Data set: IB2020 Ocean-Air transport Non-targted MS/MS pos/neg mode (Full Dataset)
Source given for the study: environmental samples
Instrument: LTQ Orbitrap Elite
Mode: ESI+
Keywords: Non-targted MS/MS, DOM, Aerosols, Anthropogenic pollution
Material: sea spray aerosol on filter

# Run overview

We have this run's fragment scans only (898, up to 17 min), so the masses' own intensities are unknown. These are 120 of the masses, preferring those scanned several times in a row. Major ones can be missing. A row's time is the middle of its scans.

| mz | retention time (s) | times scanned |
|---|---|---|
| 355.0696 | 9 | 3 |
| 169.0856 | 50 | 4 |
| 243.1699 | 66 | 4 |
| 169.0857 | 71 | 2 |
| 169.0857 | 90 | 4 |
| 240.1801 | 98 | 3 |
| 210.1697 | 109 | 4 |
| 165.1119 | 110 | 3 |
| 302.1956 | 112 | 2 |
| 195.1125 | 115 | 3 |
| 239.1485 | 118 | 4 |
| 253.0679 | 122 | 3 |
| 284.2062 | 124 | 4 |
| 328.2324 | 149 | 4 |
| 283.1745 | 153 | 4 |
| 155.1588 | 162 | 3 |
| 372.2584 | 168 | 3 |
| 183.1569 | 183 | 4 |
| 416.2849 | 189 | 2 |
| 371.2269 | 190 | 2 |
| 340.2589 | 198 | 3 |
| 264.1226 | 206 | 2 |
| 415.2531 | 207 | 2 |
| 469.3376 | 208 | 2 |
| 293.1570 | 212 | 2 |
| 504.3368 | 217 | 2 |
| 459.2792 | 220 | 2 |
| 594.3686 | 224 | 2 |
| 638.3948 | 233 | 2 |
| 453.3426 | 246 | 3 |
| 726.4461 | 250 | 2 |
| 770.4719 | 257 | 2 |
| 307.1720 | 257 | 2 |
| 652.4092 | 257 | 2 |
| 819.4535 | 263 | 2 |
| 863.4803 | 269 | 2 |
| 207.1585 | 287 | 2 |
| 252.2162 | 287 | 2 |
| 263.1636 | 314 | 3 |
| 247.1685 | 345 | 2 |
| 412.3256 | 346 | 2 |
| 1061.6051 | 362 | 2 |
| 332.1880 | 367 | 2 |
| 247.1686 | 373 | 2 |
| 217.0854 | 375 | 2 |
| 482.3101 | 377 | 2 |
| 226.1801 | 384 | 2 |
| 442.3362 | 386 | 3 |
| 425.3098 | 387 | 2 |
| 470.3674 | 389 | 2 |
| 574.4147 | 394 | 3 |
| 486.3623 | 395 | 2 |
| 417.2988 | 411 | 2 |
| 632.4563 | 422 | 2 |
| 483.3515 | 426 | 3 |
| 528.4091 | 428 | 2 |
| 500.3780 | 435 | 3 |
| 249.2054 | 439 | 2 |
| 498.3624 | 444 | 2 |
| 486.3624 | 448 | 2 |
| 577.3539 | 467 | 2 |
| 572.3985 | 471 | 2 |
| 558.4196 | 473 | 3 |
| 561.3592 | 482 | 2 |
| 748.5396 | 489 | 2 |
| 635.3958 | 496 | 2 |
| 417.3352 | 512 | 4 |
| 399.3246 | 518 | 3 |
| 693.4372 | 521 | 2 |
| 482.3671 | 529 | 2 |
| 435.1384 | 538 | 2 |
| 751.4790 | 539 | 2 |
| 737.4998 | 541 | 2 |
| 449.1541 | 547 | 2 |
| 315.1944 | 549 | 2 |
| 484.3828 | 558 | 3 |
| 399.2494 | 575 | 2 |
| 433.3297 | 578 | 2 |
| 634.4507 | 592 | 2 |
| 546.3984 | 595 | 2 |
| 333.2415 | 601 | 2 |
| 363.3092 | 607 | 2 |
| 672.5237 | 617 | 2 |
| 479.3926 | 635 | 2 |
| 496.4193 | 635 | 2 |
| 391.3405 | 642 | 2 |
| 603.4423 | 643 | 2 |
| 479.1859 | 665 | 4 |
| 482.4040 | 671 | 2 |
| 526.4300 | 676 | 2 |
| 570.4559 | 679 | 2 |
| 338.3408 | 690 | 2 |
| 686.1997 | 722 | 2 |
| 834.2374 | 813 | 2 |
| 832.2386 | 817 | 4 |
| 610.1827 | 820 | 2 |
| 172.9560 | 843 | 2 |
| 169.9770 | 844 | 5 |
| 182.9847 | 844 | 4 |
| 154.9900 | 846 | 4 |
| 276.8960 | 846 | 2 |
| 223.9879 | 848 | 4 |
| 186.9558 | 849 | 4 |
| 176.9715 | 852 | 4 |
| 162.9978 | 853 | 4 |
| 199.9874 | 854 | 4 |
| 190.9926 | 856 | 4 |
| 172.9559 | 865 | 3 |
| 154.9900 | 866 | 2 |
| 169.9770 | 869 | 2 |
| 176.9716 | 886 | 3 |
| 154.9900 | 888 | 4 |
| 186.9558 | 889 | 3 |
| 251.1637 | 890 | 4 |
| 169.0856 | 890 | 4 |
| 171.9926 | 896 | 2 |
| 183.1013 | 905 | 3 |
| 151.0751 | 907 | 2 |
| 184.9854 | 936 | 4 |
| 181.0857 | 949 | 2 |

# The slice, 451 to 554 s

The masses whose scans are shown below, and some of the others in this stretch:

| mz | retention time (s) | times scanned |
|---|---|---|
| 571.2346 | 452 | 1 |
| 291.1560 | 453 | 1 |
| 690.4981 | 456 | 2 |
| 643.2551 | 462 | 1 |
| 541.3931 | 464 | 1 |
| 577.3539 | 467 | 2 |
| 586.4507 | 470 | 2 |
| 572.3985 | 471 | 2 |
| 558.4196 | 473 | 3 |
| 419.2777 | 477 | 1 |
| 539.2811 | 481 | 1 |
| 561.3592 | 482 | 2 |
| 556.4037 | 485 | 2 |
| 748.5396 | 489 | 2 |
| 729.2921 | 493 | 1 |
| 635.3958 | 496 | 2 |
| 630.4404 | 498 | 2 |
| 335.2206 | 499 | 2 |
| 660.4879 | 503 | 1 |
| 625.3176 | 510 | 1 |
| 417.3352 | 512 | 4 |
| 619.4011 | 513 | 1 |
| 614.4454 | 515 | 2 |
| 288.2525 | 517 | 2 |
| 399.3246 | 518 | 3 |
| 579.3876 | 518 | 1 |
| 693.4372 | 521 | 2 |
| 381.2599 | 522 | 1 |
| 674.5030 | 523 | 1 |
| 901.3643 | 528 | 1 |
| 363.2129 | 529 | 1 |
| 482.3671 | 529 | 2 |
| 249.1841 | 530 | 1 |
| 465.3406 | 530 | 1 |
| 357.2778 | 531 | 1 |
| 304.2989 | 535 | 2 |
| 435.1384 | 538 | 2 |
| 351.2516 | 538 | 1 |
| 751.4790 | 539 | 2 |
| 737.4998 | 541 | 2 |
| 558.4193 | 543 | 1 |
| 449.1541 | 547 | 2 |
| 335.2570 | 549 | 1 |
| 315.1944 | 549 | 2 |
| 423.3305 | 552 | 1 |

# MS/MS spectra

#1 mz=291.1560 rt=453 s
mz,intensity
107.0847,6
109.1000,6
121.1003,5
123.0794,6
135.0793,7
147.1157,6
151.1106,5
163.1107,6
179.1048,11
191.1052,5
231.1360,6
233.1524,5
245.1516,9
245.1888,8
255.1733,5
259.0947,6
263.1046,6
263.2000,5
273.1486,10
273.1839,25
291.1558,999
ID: Best ion formula, uncertain: C15H24NaO4+. This ion alone may not settle the call.

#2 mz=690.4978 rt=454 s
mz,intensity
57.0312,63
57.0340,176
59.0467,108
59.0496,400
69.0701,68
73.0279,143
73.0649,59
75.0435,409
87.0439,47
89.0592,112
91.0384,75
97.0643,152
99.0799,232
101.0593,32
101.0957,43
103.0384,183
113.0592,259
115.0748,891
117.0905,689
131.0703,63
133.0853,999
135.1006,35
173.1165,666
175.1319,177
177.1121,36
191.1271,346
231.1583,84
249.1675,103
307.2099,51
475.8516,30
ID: Fragments: 173.1165 C9H17O3+, 133.0853 C6H13O3+, 117.0905 C6H13O2+, 115.0748 C6H11O2+, 75.0435 C3H7O2+, 59.0496 C3H7O+. Ion C33H72NO13+, likely [M+NH4]+ of C33H68O13; structure open. (p = 0.82)

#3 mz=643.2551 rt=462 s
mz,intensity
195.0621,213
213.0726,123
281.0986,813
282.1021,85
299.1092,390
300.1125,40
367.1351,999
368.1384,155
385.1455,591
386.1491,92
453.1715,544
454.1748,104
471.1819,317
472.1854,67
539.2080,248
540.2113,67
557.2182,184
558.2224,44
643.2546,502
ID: Fragment formulas: 453.1715 C20H30NaO10+, 385.1455 C16H26NaO9+, 367.1351 C16H24NaO8+, 281.0986 C12H18NaO6+. [M+Na]+ of C28H44O15, probably CC(O)CC(=O)OC(C)CC(=O)OC(C)CC(=O)OC(C)CC(=O)OC(C)CC(=O)OC(C)CC(=O)OC(C)CC(=O)O. (p = 0.80). Likely class: Carboxylic acids and derivatives.
Ranked candidates for C28H44O15 [M+Na]+:
- CC(O)CC(=O)OC(C)CC(=O)OC(C)CC(=O)OC(C)CC(=O)OC(C)CC(=O)OC(C)CC(=O)OC(C)CC(=O)O: 0.80
- other: 0.20

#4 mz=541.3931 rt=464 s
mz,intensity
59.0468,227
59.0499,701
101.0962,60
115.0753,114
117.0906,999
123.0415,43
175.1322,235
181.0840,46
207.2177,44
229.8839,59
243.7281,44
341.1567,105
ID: [M+H]+ of C27H56O10, probably PPG (9), CC(O)COC(C)COC(C)COC(C)COC(C)COC(C)COC(C)COC(C)COC(C)CO. (p = 0.86). Likely class: Organooxygen compounds. This scan alone may not settle the call.
Ranked candidates for C27H56O10 [M+H]+:
- PPG (9), CC(O)COC(C)COC(C)COC(C)COC(C)COC(C)COC(C)COC(C)COC(C)CO: 0.86
- other: 0.14

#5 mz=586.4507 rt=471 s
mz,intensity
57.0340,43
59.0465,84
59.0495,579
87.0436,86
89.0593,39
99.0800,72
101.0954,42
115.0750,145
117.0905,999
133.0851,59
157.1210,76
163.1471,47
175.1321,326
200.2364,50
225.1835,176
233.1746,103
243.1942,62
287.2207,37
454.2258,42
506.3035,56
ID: Assigned product ions: 175.1321 C9H19O3+, 117.0905 C6H13O2+, 59.0495 C3H7O+. Ion C29H64NO10+, likely [M+NH4]+ of C29H60O10; structure open. (p = 0.72).
Ranked candidates for C29H60O10 [M+NH4]+:
- CCOCC(C)OCC(C)OCC(C)OCC(C)OCC(C)OCC(C)OCC(C)OCC(C)OCC(C)O: 0.07
- CCOC(C)COC(C)COC(C)COC(C)COC(C)COC(C)COC(C)COC(C)COC(C)CO: 0.07
- other: 0.86

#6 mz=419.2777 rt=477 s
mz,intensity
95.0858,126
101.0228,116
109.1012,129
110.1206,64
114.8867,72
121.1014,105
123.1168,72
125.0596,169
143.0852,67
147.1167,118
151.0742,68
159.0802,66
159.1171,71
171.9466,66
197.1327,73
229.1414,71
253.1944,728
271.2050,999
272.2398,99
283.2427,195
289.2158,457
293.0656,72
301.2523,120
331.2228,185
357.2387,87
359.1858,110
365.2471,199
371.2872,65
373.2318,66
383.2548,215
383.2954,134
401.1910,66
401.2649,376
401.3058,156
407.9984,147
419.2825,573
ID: Ion C25H39O5+, likely [M+H]+ of C25H38O5; structure open. (p = 0.72).
Ranked candidates for C25H38O5 [M+H]+:
- 5-Alpha-Pregnane-3-Beta-Ol-Hemisuccinate, CC(=O)C1CCC2C3CCC4CC(OC(=O)CCC(=O)O)CCC4(C)C3CCC12C: 0.21
- CC(OC(=O)CCC(=O)O)C1CCC2C3CCC4CC(=O)CCC4(C)C3CCC12C: 0.05
- other: 0.74

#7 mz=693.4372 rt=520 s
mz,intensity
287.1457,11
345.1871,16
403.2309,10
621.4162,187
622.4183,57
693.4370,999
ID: Ion C33H66NaO13+, likely [M+Na]+ of C33H66O13; structure open. This ion alone may not settle the call. (p = 0.89)

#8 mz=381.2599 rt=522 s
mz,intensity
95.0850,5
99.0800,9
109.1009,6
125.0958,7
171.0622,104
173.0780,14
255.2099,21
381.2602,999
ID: Assigned ions: 255.2099 C19H27+, 173.0780 C6H14NaO4+, 171.0622 C6H12NaO4+. Best ion formula, uncertain: C20H38NaO5+. (p = 0.65)

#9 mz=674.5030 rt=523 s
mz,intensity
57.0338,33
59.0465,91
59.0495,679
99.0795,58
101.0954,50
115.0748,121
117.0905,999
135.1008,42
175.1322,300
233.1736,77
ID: Assigned product ions: 233.1736 C12H25O4+, 175.1322 C9H19O3+, 117.0905 C6H13O2+, 115.0748 C6H11O2+, 99.0795 C6H11O+, 59.0495 C3H7O+. [M+NH4]+ of C33H68O12, probably PPG (11), CC(O)COC(C)COC(C)COC(C)COC(C)COC(C)COC(C)COC(C)COC(C)COC(C)COC(C)CO. (p = 0.88). Likely class: Organooxygen compounds.
Ranked candidates for C33H68O12 [M+NH4]+:
- PPG (11), CC(O)COC(C)COC(C)COC(C)COC(C)COC(C)COC(C)COC(C)COC(C)COC(C)COC(C)CO: 0.88
- other: 0.12

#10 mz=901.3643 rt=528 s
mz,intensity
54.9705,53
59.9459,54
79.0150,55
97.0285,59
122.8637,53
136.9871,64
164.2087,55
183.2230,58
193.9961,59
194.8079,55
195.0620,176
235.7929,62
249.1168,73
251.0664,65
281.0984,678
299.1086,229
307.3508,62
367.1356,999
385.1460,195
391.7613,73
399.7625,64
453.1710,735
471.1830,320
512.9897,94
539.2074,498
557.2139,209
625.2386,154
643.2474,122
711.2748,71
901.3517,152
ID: [M+Na]+ of C40H62O21, probably CC(O)CC(=O)OC(C)CC(=O)OC(C)CC(=O)OC(C)CC(=O)OC(C)CC(=O)OC(C)CC(=O)OC(C)CC(=O)OC(C)CC(=O)OC(C)CC(=O)OC(C)CC(=O)O. (p = 0.74). Likely class: Carboxylic acids and derivatives.
Ranked candidates for C40H62O21 [M+Na]+:
- CC(O)CC(=O)OC(C)CC(=O)OC(C)CC(=O)OC(C)CC(=O)OC(C)CC(=O)OC(C)CC(=O)OC(C)CC(=O)OC(C)CC(=O)OC(C)CC(=O)OC(C)CC(=O)O: 0.74
- other: 0.26

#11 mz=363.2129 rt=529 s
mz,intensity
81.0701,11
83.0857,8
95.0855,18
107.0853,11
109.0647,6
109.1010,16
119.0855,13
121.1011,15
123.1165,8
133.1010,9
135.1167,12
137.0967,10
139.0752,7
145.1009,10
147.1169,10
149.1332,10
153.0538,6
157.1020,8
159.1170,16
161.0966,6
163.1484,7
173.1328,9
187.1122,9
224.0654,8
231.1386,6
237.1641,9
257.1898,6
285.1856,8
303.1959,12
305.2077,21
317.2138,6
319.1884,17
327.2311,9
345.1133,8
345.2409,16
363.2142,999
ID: Fragments: 305.2077 C17H30NaO3+, 159.1170 C12H15+, 121.1011 C9H13+, 119.0855 C9H11+, 109.1010 C8H13+, 95.0855 C7H11+. Best ion formula, uncertain: C19H32NaO5+. (p = 0.73)

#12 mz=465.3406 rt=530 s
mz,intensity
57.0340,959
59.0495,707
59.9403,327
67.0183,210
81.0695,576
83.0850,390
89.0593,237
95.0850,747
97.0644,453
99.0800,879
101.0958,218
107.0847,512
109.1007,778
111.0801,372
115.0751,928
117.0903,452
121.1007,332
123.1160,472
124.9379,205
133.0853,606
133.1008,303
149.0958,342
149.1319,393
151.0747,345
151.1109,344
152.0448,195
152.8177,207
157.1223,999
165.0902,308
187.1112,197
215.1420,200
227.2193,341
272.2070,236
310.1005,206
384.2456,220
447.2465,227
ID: Assigned product ions: 157.1223 C9H17O2+, 57.0340 C3H5O+. Best ion formula, uncertain: C24H49O8+. (p = 0.59).
Ranked candidates for C24H48O8 [M+H]+:
- CCCCCCCCCCCC(=O)OCCOCCOCCOCCOCCOCCO: 0.06
- 10,11-dihydroxy-9,12-bis(3-hydroxypropoxy)octadecanoic acid, CCCCCCC(OCCCO)C(O)C(O)C(CCCCCCCC(=O)O)OCCCO: 0.04
- other: 0.90

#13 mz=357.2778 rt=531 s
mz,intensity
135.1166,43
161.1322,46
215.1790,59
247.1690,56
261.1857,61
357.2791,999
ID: Peaks explained: 247.1690 C16H23O2+, 215.1790 C16H23+, 161.1322 C12H17+, 135.1166 C10H15+. Best ion formula, uncertain: C24H37O2+. (p = 0.83)

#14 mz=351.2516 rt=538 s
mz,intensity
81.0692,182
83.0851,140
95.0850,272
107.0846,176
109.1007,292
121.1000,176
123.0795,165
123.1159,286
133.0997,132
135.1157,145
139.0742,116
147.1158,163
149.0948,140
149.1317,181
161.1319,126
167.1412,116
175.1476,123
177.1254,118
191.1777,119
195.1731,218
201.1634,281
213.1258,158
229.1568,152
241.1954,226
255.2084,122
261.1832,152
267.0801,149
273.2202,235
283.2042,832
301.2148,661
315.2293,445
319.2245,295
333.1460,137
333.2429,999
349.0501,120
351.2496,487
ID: Precursor loses CH4O to 319.2245, 2 H2O to 315.2293. Fragment formulas: 319.2245 C20H31O3+, 301.2148 C20H29O2+, 283.2042 C20H27O+, 201.1634 C15H21+, 123.1159 C9H15+, 109.1007 C8H13+. Ion C21H35O4+, likely [M+H]+ of C21H34O4; structure open. (p = 0.90) Likely class: Prenol lipids.

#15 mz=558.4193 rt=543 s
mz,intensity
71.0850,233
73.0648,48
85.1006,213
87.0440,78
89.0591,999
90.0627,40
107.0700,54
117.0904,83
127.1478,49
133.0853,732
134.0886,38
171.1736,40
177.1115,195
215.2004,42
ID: Assigned product ions: 177.1115 C8H17O4+, 133.0853 C6H13O3+, 117.0904 C6H13O2+, 89.0591 C4H9O2+, 85.1006 C6H13+, 71.0850 C5H11+. Tentatively CCCCCCCCCOCCOCCOCCOCCOCCOCCOCCOCCOCCO (C27H56O10, [M+NH4]+). (p = 0.54). Likely class: Organooxygen compounds.
Ranked candidates for C27H56O10 [M+NH4]+:
- CCCCCCCCCOCCOCCOCCOCCOCCOCCOCCOCCOCCO: 0.54
- other: 0.46

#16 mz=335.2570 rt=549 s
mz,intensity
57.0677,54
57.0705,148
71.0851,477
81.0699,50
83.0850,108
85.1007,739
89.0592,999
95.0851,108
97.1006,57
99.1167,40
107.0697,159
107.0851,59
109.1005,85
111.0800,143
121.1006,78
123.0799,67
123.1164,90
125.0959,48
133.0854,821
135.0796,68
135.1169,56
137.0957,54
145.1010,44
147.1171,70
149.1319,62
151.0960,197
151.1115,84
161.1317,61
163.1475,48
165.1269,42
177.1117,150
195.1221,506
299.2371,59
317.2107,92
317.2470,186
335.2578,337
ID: Precursor loses H2O to 317.2470. Peaks explained: 317.2470 C21H33O2+, 111.0800 C7H11O+, 107.0697 C4H11O3+, 85.1007 C6H13+, 71.0851 C5H11+, 57.0705 C4H9+. Ion C21H35O3+, likely [M+H]+ of C21H34O3; structure open. (p = 0.82)

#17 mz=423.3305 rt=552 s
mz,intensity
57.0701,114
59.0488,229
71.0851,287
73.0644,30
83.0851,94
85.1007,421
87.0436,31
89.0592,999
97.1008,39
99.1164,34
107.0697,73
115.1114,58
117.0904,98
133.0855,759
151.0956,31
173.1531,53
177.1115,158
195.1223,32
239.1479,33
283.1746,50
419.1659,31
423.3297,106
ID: Assigned product ions: 177.1115 C8H17O4+, 133.0855 C6H13O3+, 89.0592 C4H9O2+, 85.1007 C6H13+, 71.0851 C5H11+, 59.0488 C3H7O+. Tentatively CCCCCCCCCCOCCOCCOCCOCCOCCOCCO or a related isomer (C22H46O7, [M+H]+). (p = 0.58) Likely class: Organooxygen compounds.

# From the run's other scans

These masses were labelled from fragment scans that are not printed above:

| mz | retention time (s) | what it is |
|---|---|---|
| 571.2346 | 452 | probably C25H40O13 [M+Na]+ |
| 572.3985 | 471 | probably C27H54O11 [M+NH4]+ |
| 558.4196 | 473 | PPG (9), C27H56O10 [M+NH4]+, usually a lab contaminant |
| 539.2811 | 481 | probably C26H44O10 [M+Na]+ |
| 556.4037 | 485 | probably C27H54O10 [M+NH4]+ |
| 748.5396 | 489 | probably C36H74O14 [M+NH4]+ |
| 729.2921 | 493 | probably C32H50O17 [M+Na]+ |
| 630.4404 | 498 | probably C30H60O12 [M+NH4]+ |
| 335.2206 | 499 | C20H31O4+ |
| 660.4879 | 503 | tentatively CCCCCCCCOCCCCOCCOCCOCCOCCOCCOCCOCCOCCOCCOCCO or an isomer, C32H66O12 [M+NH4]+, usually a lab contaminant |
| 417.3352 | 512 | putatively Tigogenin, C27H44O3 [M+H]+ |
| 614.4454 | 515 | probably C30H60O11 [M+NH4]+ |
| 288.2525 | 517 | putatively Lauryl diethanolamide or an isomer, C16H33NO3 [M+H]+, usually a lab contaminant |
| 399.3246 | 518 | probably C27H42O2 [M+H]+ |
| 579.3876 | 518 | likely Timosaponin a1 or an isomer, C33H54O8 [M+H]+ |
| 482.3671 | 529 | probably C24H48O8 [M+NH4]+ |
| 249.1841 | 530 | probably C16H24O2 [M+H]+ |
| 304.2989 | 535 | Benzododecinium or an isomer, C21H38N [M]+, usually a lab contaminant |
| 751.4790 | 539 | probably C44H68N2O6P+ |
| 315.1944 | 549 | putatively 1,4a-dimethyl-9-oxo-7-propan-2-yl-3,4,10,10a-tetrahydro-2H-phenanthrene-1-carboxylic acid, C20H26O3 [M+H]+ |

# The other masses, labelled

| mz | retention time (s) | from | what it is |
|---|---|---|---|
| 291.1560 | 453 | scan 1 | tentatively C15H24NaO4+ |
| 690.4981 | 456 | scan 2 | probably C33H68O13 [M+NH4]+ |
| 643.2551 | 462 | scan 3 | likely CC(O)CC(=O)OC(C)CC(=O)OC(C)CC(=O)OC(C)CC(=O)OC(C)CC(=O)OC(C)CC(=O)OC(C)CC(=O)O, C28H44O15 [M+Na]+, usually a lab contaminant |
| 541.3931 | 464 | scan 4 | likely PPG (9), C27H56O10 [M+H]+, usually a lab contaminant |
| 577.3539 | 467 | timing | probably [M+Na]+ of the molecule that gives 572.3985 (C27H54O11) |
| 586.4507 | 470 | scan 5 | probably C29H60O10 [M+NH4]+ |
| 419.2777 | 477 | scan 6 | probably C25H38O5 [M+H]+ |
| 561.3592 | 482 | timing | probably [M+Na]+ of the molecule that gives 556.4037 (C27H54O10) |
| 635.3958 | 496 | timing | probably [M+Na]+ of the molecule that gives 630.4404 (C30H60O12) |
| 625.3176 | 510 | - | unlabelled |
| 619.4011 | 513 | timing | probably [M+Na]+ of the molecule that gives 614.4454 (C30H60O11) |
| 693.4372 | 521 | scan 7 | probably C33H66O13 [M+Na]+ |
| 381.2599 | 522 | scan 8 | tentatively C20H38NaO5+ |
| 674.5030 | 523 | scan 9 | likely PPG (11), C33H68O12 [M+NH4]+, usually a lab contaminant |
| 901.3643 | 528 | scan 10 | likely CC(O)CC(=O)OC(C)CC(=O)OC(C)CC(=O)OC(C)CC(=O)OC(C)CC(=O)OC(C)CC(=O)OC(C)CC(=O)OC(C)CC(=O)OC(C)CC(=O)OC(C)CC(=O)O, C40H62O21 [M+Na]+ |
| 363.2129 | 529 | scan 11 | tentatively C19H32NaO5+ |
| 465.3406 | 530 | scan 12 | tentatively C24H49O8+ |
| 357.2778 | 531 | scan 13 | tentatively C24H37O2+ |
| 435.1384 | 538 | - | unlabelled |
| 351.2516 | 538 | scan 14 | probably C21H34O4 [M+H]+ |
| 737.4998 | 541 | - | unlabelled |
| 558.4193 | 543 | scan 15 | tentatively CCCCCCCCCOCCOCCOCCOCCOCCOCCOCCOCCOCCO, C27H56O10 [M+NH4]+, usually a lab contaminant |
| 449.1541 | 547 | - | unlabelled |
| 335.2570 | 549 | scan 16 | probably C21H34O3 [M+H]+ |
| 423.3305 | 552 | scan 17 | tentatively CCCCCCCCCCOCCOCCOCCOCCOCCOCCO or an isomer, C22H46O7 [M+H]+, usually a lab contaminant |

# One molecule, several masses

- At 471 s, 2 masses probably come from one molecule, C27H54O11: 572.3985 [M+NH4]+ and 577.3539 [M+Na]+.
- At 485 s, 2 masses probably come from one molecule, C27H54O10: 556.4037 [M+NH4]+ and 561.3592 [M+Na]+.
- At 498 s, 2 masses probably come from one molecule, C30H60O12: 630.4404 [M+NH4]+ and 635.3958 [M+Na]+.
- At 515 s, 2 masses probably come from one molecule, C30H60O11: 614.4454 [M+NH4]+ and 619.4011 [M+Na]+.